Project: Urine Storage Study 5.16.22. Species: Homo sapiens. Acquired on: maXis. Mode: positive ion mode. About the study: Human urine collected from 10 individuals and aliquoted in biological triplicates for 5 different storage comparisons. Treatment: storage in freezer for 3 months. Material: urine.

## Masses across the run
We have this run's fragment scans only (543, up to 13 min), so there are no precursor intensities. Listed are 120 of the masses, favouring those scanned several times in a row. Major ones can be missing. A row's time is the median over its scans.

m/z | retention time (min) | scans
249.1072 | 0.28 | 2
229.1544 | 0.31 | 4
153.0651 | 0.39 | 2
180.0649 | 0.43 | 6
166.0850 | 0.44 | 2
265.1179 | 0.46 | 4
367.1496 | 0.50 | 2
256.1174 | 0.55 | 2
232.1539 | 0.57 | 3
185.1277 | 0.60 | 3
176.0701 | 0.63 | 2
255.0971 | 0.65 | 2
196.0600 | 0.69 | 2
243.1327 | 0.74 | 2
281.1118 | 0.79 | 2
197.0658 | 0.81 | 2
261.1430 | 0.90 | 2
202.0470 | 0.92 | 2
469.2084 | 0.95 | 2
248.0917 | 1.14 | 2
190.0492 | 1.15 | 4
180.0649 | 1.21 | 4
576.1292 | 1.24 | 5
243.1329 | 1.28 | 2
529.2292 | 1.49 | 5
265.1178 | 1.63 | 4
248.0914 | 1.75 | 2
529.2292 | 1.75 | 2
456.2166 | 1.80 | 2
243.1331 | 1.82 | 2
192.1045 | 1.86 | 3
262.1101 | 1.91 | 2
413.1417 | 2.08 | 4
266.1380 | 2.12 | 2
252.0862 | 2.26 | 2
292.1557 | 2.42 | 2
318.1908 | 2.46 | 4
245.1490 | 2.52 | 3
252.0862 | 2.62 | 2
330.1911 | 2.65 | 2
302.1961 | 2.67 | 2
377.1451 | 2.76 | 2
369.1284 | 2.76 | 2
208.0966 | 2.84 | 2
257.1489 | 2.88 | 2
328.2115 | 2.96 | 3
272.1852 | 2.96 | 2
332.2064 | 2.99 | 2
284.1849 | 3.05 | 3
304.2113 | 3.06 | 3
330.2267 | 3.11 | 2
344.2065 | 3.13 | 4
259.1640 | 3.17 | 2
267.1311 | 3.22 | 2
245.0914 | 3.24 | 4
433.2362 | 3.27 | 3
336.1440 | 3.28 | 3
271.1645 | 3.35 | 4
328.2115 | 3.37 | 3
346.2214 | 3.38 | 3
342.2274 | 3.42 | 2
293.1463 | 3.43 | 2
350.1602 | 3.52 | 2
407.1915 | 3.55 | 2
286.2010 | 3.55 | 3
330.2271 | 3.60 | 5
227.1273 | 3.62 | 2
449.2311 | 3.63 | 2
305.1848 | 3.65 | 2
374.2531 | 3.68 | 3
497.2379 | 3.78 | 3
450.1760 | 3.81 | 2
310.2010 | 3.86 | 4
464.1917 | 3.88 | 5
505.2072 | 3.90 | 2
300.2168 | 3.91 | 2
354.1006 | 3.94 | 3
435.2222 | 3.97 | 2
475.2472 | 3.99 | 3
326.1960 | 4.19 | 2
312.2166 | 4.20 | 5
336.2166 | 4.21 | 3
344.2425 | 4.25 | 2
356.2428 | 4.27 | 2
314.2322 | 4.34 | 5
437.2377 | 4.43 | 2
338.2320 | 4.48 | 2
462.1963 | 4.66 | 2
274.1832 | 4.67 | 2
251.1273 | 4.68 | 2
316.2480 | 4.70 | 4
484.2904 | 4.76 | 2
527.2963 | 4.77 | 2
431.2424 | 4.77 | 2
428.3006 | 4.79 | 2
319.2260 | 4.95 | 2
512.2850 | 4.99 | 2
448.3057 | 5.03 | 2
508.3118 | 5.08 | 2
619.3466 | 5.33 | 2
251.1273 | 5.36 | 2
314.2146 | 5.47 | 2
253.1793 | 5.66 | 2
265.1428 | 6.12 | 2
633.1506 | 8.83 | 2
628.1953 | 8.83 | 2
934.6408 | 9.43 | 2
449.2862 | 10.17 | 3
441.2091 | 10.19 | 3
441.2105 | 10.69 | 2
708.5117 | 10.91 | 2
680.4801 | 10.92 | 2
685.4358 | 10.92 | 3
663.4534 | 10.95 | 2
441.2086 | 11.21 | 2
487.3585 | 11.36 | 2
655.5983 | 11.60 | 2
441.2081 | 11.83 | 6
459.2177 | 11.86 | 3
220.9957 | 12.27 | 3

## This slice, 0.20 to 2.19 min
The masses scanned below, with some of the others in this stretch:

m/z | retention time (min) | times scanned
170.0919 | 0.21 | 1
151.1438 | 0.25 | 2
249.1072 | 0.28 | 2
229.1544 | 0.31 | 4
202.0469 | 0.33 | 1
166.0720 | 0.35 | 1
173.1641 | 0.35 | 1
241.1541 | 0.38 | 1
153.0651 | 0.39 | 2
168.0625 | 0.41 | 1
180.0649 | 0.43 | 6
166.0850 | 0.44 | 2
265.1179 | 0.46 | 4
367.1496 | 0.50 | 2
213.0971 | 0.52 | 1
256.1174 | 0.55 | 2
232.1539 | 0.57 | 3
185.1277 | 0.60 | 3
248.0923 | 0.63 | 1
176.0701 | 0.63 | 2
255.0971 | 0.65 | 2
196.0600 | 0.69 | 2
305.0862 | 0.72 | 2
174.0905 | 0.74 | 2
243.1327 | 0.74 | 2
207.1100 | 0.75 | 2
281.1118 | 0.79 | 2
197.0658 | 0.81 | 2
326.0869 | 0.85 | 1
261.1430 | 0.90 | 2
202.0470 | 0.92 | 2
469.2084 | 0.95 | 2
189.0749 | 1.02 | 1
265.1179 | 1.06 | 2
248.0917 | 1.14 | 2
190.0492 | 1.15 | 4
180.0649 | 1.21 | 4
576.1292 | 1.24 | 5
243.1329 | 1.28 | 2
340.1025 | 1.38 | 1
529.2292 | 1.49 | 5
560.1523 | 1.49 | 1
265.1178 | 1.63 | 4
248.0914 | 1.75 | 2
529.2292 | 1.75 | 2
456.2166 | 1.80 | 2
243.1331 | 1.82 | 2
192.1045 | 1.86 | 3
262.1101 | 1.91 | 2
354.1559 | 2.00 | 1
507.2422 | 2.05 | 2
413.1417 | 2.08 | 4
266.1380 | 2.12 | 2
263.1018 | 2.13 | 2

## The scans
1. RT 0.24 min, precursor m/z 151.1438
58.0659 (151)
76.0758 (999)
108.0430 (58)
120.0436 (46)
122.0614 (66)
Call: Tentative composition C6H19N2O2+. The call may need more than this one scan.
Peaks: 76.0758 = C3H10NO+ (loss of C3H9NO)

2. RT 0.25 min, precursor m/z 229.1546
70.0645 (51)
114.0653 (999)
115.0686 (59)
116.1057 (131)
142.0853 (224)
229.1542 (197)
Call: Tentative composition C11H21N2O3+. This scan alone may not settle the call. Much of the strong signal is not assigned to this ion.

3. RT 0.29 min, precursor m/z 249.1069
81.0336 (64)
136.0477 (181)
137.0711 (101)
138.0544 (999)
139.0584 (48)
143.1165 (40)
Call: Ion formula C8H14N6NaO2+; adduct and structure open. Another ion of the same compound would help confirm this.
Peaks: 136.0477 = C4H7N3NaO+

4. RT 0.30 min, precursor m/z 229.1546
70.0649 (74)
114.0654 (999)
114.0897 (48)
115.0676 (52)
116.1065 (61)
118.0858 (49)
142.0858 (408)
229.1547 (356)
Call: Ion formula C11H21N2O3+; adduct and structure open. This scan alone may not settle the call. Much of the strong signal is not assigned to this ion.

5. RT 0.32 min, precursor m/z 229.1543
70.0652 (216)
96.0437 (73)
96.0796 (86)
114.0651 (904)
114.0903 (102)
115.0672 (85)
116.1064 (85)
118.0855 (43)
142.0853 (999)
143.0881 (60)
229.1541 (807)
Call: [M]+ of C11H21N2O3; best candidate, uncertain: Tmap, CC(C(=O)N1CCCC1C(=O)[O-])[N+](C)(C)C. This scan alone may not settle the call.
Peaks: 70.0652 = C4H8N+; 96.0437 = C5H6NO+; 96.0796 = C6H10N+; 114.0903 = C6H12NO+; 116.1064 = C6H14NO+; 118.0855 = C5H12NO2+; 142.0853 = C7H12NO2+ (loss of C4H9NO); 229.1541 = C11H21N2O3+ precursor
Structure candidates, most likely first: Tmap, CC(C(=O)N1CCCC1C(=O)[O-])[N+](C)(C)C as [M]+ 0.59; C[N+](C)(C)CCC(=O)N1CCCC1C(=O)O as [M]+ (in silico) 0.03; other 0.38

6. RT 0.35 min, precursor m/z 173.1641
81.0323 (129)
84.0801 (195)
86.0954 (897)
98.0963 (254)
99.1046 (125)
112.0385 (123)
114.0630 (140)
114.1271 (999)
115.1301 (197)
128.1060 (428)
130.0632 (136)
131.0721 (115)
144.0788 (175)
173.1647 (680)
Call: Ion formula C9H21N2O+; adduct and structure open.
Peaks: 81.0323 = C5H5O+; 84.0801 = C5H10N+ (loss of C4H11NO); 86.0954 = C5H12N+ (loss of C4H9NO); 98.0963 = C6H12N+ (loss of C3H9NO); 114.1271 = C7H16N+ (loss of C2H5NO); 128.1060 = C7H14NO+ (loss of C2H7N); 173.1647 = C9H21N2O+ precursor

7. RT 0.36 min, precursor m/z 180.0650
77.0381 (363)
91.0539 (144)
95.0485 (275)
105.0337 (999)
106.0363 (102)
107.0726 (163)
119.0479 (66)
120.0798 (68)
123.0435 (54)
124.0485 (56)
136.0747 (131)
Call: [M+H]+ of C9H9NO3, probably Hippuric acid, O=C(O)CNC(=O)c1ccccc1.
Peaks: 77.0381 = C6H5+ phenyl; 91.0539 = C7H7+ (loss of C2H3NO3); 95.0485 = C6H7O+ (loss of C3H3NO2); 105.0337 = C7H5O+ benzoyl; 107.0726 = C7H9N+•; 119.0479 = C8H7O+ (loss of CH3NO2); 123.0435 = C7H7O2+ (loss of C2H3NO); 136.0747 = C8H10NO+ (loss of CO2)
Structure candidates for C9H9NO3 [M+H]+, most likely first: Hippuric acid, O=C(O)CNC(=O)c1ccccc1 0.76; other 0.24

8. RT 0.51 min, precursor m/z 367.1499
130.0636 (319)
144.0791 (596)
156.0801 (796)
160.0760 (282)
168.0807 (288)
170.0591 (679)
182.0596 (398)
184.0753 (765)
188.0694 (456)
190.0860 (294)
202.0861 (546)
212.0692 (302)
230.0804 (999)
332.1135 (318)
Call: By mass alone: 156.0801 C11H10N+. No formula scored well. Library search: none.

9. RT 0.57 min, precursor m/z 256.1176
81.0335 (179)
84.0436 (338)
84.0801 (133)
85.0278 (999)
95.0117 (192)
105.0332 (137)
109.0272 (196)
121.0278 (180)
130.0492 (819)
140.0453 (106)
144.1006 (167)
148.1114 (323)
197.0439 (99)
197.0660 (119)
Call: [M+H]+ of C12H17NO5; best candidate, uncertain: 2-furoylcarnitine, C[N+](C)(C)CC(CC(=O)[O-])OC(=O)c1ccco1.
Peaks: 81.0335 = C5H5O+; 84.0436 = C4H6NO+; 84.0801 = C5H10N+; 85.0278 = C4H5O2+; 95.0117 = C5H3O2+; 105.0332 = C7H5O+; 109.0272 = C6H5O2+; 121.0278 = C7H5O2+; 130.0492 = C5H8NO3+; 140.0453 = C7H8O3+•; 144.1006 = C7H14NO2+; 148.1114 = C10H14N+; 197.0439 = C9H9O5+ (loss of C3H9N); 197.0660 = C9H11NO4+•
Structure candidates for C12H17NO5 [M+H]+, most likely first: 2-furoylcarnitine, C[N+](C)(C)CC(CC(=O)[O-])OC(=O)c1ccco1 0.54; other 0.46

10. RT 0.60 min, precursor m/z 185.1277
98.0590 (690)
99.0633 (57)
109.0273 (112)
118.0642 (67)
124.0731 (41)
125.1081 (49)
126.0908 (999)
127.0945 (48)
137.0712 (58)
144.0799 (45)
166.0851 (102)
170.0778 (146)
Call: [M+H]+ of C9H16N2O2, probably N-[3-(2-oxopyrrolidin-1-yl)propyl]acetamide, CC(=O)NCCCN1CCCC1=O.
Peaks: 98.0590 = C5H8NO+ (loss of C4H9NO); 118.0642 = C8H8N+; 126.0908 = C7H12NO+ from *CCCN1CCCC1=O; 137.0712 = C7H9N2O+
Structure candidates for C9H16N2O2 [M+H]+, most likely first: N-[3-(2-oxopyrrolidin-1-yl)propyl]acetamide, CC(=O)NCCCN1CCCC1=O 0.77; other 0.23

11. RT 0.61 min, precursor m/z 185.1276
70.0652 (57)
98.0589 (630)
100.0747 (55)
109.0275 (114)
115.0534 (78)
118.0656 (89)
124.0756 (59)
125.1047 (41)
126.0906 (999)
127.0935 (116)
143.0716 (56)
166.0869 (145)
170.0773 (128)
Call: [M+H]+ of C9H16N2O2, probably N-[3-(2-oxopyrrolidin-1-yl)propyl]acetamide, CC(=O)NCCCN1CCCC1=O.
Peaks: 70.0652 = C4H8N+ pyrrolinium (proline/pyrrolidine immonium); 98.0589 = C5H8NO+ (loss of C4H9NO); 100.0747 = C5H10NO+ (loss of C4H7NO); 118.0656 = C8H8N+; 124.0756 = C7H10NO+ (loss of C2H7NO); 126.0906 = C7H12NO+ from *CCCN1CCCC1=O
Structure candidates for C9H16N2O2 [M+H]+, most likely first: N-[3-(2-oxopyrrolidin-1-yl)propyl]acetamide, CC(=O)NCCCN1CCCC1=O 0.77; other 0.23

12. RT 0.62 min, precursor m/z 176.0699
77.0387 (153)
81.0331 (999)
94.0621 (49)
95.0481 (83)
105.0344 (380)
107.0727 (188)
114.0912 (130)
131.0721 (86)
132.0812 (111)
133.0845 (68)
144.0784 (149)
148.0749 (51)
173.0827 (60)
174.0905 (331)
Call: Likely formula C10H9NO2 ([M+H]+, ion C10H10NO2+).
Peaks: 77.0387 = C6H5+ (loss of C4H5NO2); 81.0331 = C5H5O+ (loss of C5H5NO); 95.0481 = C6H7O+ (loss of C4H3NO); 107.0727 = C7H9N+•; 148.0749 = C9H10NO+ (loss of CO)
Structure candidates for C10H9NO2 [M+H]+, most likely first: O=Cc1cccn1Cc1ccco1 0.41; 1-(furan-2-yl)-N-(furan-2-ylmethyl)methanimine, C(=NCc1ccco1)c1ccco1 0.03; other 0.56

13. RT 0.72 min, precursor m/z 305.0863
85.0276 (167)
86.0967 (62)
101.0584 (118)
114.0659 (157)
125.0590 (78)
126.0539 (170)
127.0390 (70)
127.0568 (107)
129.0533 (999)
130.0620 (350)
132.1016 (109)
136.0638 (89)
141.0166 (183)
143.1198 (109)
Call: Likely formula C12H16O9 ([M+H]+, ion C12H17O9+).
Peaks: 85.0276 = C4H5O2+; 101.0584 = C5H9O2+; 125.0590 = C7H9O2+; 127.0390 = C6H7O3+; 129.0533 = C6H9O3+; 141.0166 = C6H5O4+

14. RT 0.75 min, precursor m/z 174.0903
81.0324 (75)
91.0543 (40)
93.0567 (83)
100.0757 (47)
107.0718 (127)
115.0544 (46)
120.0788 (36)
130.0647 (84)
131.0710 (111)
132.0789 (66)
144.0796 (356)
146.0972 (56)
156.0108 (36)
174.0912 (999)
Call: Ion formula C11H12NO+; adduct and structure open.
Peaks: 81.0324 = C5H5O+ (loss of C6H7N); 91.0543 = C7H7+ (loss of C4H5NO); 93.0567 = C6H7N+•; 107.0718 = C7H9N+•; 115.0544 = C9H7+ (loss of C2H5NO); 130.0647 = C9H8N+ (loss of C2H4O); 144.0796 = C10H10N+ (loss of CH2O); 174.0912 = C11H12NO+ precursor
Structure candidates, most likely first: C[n+]1cccc(Cc2ccco2)c1 as [M]+ (in silico) 0.06; 5-(furan-2-ylmethyl)-2-methylpyridine, Cc1ccc(Cc2ccco2)cn1 as [M+H]+ 0.04; other 0.90

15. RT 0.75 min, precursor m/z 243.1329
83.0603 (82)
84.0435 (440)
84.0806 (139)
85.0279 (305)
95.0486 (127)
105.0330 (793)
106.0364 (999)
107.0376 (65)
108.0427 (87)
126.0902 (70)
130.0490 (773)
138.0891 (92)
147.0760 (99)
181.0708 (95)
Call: Tentative composition C11H19N2O4+.
Peaks: 83.0603 = C4H7N2+; 84.0435 = C4H6NO+; 84.0806 = C5H10N+; 85.0279 = C4H5O2+; 95.0486 = C6H7O+; 105.0330 = C7H5O+; 126.0902 = C7H12NO+; 130.0490 = C5H8NO3+; 147.0760 = C5H11N2O3+ (loss of C6H8O)

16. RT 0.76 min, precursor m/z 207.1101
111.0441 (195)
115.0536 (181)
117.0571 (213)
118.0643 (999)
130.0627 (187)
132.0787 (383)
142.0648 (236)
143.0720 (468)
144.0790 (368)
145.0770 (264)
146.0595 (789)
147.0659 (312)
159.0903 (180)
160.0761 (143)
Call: Ion formula C9H16N2NaO2+; adduct and structure open. Another ion of the same compound would help confirm this.

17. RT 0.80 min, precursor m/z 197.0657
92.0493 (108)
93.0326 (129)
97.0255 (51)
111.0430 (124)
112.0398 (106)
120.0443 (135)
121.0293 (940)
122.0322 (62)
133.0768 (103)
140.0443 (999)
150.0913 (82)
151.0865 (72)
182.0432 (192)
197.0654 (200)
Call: [M+H]+ of C7H8N4O3; best candidate, uncertain: 1,7-dimethyluric acid, Cn1c(=O)[nH]c2[nH]c(=O)n(C)c2c1=O.
Peaks: 92.0493 = C6H6N+; 112.0398 = C5H6NO2+ (loss of C2H3N3O); 140.0443 = C5H6N3O2+ (loss of C2H3NO); 182.0432 = C6H6N4O3+•; 197.0654 = C7H9N4O3+ precursor
Structure candidates for C7H8N4O3 [M+H]+, most likely first: 1,7-dimethyluric acid, Cn1c(=O)[nH]c2[nH]c(=O)n(C)c2c1=O 0.60; 1,3-dimethyluric acid, Cn1c(=O)c2[nH]c(=O)[nH]c2n(C)c1=O 0.10; 1,9-dimethyluric acid, Cn1c(=O)[nH]c2c([nH]c(=O)n2C)c1=O 0.03; other 0.27

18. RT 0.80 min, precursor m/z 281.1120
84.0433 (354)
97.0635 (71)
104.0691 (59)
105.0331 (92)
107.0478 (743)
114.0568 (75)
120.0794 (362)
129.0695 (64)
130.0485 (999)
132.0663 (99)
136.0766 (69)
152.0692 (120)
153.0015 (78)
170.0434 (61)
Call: Likely formula C13H16N2O5 ([M+H]+, ion C13H17N2O5+). This scan alone may not settle the call.
Peaks: 84.0433 = C4H6NO+; 97.0635 = C6H9O+; 104.0691 = C4H10NO2+; 105.0331 = C7H5O+; 107.0478 = C7H7O+; 120.0794 = C8H10N+; 129.0695 = C10H9+; 130.0485 = C5H8NO3+; 152.0692 = C8H10NO2+; 170.0434 = C7H8NO4+

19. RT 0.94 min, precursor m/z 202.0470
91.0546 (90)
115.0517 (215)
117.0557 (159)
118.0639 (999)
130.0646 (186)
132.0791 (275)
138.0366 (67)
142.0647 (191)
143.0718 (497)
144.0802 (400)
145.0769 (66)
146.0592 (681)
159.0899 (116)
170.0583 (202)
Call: Tentative composition C9H9NNaO3+. May be an in-source fragment.
Peaks: 91.0546 = C7H7+; 117.0557 = C8H7N+•; 118.0639 = C8H8N+ (loss of CHNaO3)

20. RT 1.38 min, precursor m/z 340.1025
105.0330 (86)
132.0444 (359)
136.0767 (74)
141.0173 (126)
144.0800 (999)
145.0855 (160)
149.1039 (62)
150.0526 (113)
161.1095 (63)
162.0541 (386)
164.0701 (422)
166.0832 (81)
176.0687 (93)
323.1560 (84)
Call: Mass differences fit C6H8O6 to 164.0701. By mass alone: 144.0800 C10H10N+. No formula scored well. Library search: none.

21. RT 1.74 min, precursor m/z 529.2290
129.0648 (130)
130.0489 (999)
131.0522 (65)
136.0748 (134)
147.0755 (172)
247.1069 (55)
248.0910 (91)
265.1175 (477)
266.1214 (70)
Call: Ion formula C26H33N4O8+; adduct and structure open.
Peaks: 129.0648 = C5H9N2O2+; 130.0489 = C5H8NO3+; 136.0748 = C8H10NO+; 147.0755 = C5H11N2O3+; 247.1069 = C13H15N2O3+; 248.0910 = C13H14NO4+; 265.1175 = C13H17N2O4+

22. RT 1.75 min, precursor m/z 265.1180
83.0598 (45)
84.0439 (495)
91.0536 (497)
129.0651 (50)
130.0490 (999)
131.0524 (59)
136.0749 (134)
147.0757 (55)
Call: Phenylacetylglutamine, C13H16N2O4, [M+H]+, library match (level 2). SMILES NC(=O)CCC(NC(=O)Cc1ccccc1)C(=O)O No standard was run, so an isomer is possible.
Peaks: 83.0598 = C4H7N2+; 84.0439 = C4H6NO+; 91.0536 = C7H7+ benzyl/tropylium; 129.0651 = C5H9N2O2+; 130.0490 = C5H8NO3+ from *C(CCC(N)=O)C(=O)O; 136.0749 = C8H10NO+ from *NC(=O)Cc1ccccc1; 147.0757 = C5H11N2O3+ from *NC(CCC(N)=O)C(=O)O

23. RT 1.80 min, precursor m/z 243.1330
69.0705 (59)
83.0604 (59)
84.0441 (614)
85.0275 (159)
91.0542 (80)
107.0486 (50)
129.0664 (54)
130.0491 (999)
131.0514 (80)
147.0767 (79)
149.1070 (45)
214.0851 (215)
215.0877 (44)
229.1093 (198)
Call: Likely formula C11H18N2O4 ([M+H]+, ion C11H19N2O4+). Likely class: Carboxylic acids and derivatives.
Peaks: 69.0705 = C5H9+; 83.0604 = C4H7N2+; 84.0441 = C4H6NO+; 85.0275 = C4H5O2+; 91.0542 = C7H7+; 107.0486 = C7H7O+; 130.0491 = C5H8NO3+; 147.0767 = C5H11N2O3+ (loss of C6H8O); 149.1070 = C9H13N2+ (loss of C2H6O4)
Structure candidates for C11H18N2O4 [M+H]+, most likely first: 5-amino-2-(hex-2-enoylamino)-5-oxopentanoic acid, CCCC=CC(=O)NC(CCC(N)=O)C(=O)O (in silico) 0.19; other 0.81

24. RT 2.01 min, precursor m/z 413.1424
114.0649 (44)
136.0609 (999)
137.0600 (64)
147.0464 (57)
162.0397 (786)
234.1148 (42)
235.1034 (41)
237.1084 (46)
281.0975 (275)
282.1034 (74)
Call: Putatively N6-Threonylcarbamoyladenosine (C15H20N6O8, [M+H]+): CC(O)C(NC(=O)Nc1ncnc2c1ncn2C1OC(CO)C(O)C1O)C(=O)O Stereochemistry is not determined.
Peaks: 136.0609 = C5H6N5+ protonated adenine; 137.0600 = C8H9O2+; 281.0975 = C10H13N6O4+ from *n1cnc2c(NC(=O)NC(C(=O)O)C(C)O)ncnc21

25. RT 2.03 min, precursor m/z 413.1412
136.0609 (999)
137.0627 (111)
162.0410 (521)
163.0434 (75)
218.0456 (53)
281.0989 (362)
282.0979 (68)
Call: Level 2: N6-Threonylcarbamoyladenosine | C15H20N6O8 | [M+H]+ | CC(O)C(NC(=O)Nc1ncnc2c1ncn2C1OC(CO)C(O)C1O)C(=O)O Isomers are not excluded.
Peaks: 136.0609 = C5H6N5+ protonated adenine; 162.0410 = C6H4N5O+; 281.0989 = C10H13N6O4+ from *n1cnc2c(NC(=O)NC(C(=O)O)C(C)O)ncnc21; 282.0979 = C14H12N5O2+

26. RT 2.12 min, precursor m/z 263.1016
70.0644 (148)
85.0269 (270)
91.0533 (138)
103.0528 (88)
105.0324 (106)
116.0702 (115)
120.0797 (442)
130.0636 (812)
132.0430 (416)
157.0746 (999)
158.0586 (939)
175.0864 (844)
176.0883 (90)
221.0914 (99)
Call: Likely formula C13H14N2O4 ([M+H]+, ion C13H15N2O4+).
Peaks: 70.0644 = C4H8N+; 91.0533 = C7H7+; 103.0528 = C8H7+; 105.0324 = C7H5O+; 116.0702 = C5H10NO2+; 120.0797 = C8H10N+; 130.0636 = C9H8N+; 132.0430 = C8H6NO+; 157.0746 = C10H9N2+; 158.0586 = C10H8NO+; 175.0864 = C10H11N2O+ (loss of C3H4O3); 221.0914 = C11H13N2O3+ (loss of C2H2O)

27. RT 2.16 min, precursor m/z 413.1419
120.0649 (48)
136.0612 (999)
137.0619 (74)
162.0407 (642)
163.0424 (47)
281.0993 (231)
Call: Putatively N6-Threonylcarbamoyladenosine (C15H20N6O8, [M+H]+): CC(O)C(NC(=O)Nc1ncnc2c1ncn2C1OC(CO)C(O)C1O)C(=O)O.
Peaks: 120.0649 = C4H10NO3+ from *NC(C(=O)O)C(C)O; 136.0612 = C5H6N5+ protonated adenine; 162.0407 = C6H4N5O+

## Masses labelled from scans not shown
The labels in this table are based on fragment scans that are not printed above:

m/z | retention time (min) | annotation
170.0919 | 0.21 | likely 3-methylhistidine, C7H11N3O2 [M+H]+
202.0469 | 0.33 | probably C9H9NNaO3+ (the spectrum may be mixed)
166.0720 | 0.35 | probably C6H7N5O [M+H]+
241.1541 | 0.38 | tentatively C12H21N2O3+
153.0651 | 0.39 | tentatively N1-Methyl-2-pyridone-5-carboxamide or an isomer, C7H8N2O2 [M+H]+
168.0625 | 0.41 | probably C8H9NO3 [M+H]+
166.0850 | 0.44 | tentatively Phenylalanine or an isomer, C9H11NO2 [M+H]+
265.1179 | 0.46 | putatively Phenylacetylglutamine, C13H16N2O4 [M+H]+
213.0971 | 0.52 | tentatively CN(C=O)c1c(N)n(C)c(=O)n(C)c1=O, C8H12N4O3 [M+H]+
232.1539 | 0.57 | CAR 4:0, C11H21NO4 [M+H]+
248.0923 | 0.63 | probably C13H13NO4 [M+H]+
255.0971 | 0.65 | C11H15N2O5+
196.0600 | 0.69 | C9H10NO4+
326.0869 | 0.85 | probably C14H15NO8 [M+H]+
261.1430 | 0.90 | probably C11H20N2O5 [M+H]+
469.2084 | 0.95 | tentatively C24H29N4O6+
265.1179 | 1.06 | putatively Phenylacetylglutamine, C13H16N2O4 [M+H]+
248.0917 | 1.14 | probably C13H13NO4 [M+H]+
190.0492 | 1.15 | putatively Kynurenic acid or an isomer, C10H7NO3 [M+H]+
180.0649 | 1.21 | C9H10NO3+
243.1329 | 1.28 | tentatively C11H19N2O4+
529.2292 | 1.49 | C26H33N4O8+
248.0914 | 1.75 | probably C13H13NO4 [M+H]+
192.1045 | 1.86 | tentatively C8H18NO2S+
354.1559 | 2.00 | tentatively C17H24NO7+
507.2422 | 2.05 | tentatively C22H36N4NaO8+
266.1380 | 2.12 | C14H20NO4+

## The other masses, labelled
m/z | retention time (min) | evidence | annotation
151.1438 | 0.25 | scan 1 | tentatively C6H19N2O2+
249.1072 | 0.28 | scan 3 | probably C8H14N6NaO2+
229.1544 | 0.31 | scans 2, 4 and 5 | tentatively Tmap, C11H21N2O3 [M]+
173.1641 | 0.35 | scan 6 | C9H21N2O+
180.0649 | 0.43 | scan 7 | likely Hippuric acid, C9H9NO3 [M+H]+
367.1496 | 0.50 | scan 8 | unlabelled
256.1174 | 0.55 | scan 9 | tentatively 2-furoylcarnitine, C12H17NO5 [M+H]+
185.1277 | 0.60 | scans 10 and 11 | likely N-[3-(2-oxopyrrolidin-1-yl)propyl]acetamide, C9H16N2O2 [M+H]+
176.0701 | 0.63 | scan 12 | probably C10H9NO2 [M+H]+
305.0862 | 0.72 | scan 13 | probably C12H16O9 [M+H]+
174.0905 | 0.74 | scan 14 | C11H12NO+
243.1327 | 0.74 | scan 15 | tentatively C11H19N2O4+
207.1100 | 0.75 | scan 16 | probably C9H16N2NaO2+
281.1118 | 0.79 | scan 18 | probably C13H16N2O5 [M+H]+
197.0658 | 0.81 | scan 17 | tentatively 1,7-dimethyluric acid, C7H8N4O3 [M+H]+
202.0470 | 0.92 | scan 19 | tentatively C9H9NNaO3+
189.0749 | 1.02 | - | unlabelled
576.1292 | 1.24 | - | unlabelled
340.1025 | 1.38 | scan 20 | unlabelled
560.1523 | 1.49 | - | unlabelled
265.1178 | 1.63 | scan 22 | putatively Phenylacetylglutamine, C13H16N2O4 [M+H]+
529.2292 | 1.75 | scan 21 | C26H33N4O8+
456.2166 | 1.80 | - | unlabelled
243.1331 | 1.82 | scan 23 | probably C11H18N2O4 [M+H]+
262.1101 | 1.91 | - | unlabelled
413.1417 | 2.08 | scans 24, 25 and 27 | putatively N6-Threonylcarbamoyladenosine, C15H20N6O8 [M+H]+
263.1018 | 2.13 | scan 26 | probably C13H14N2O4 [M+H]+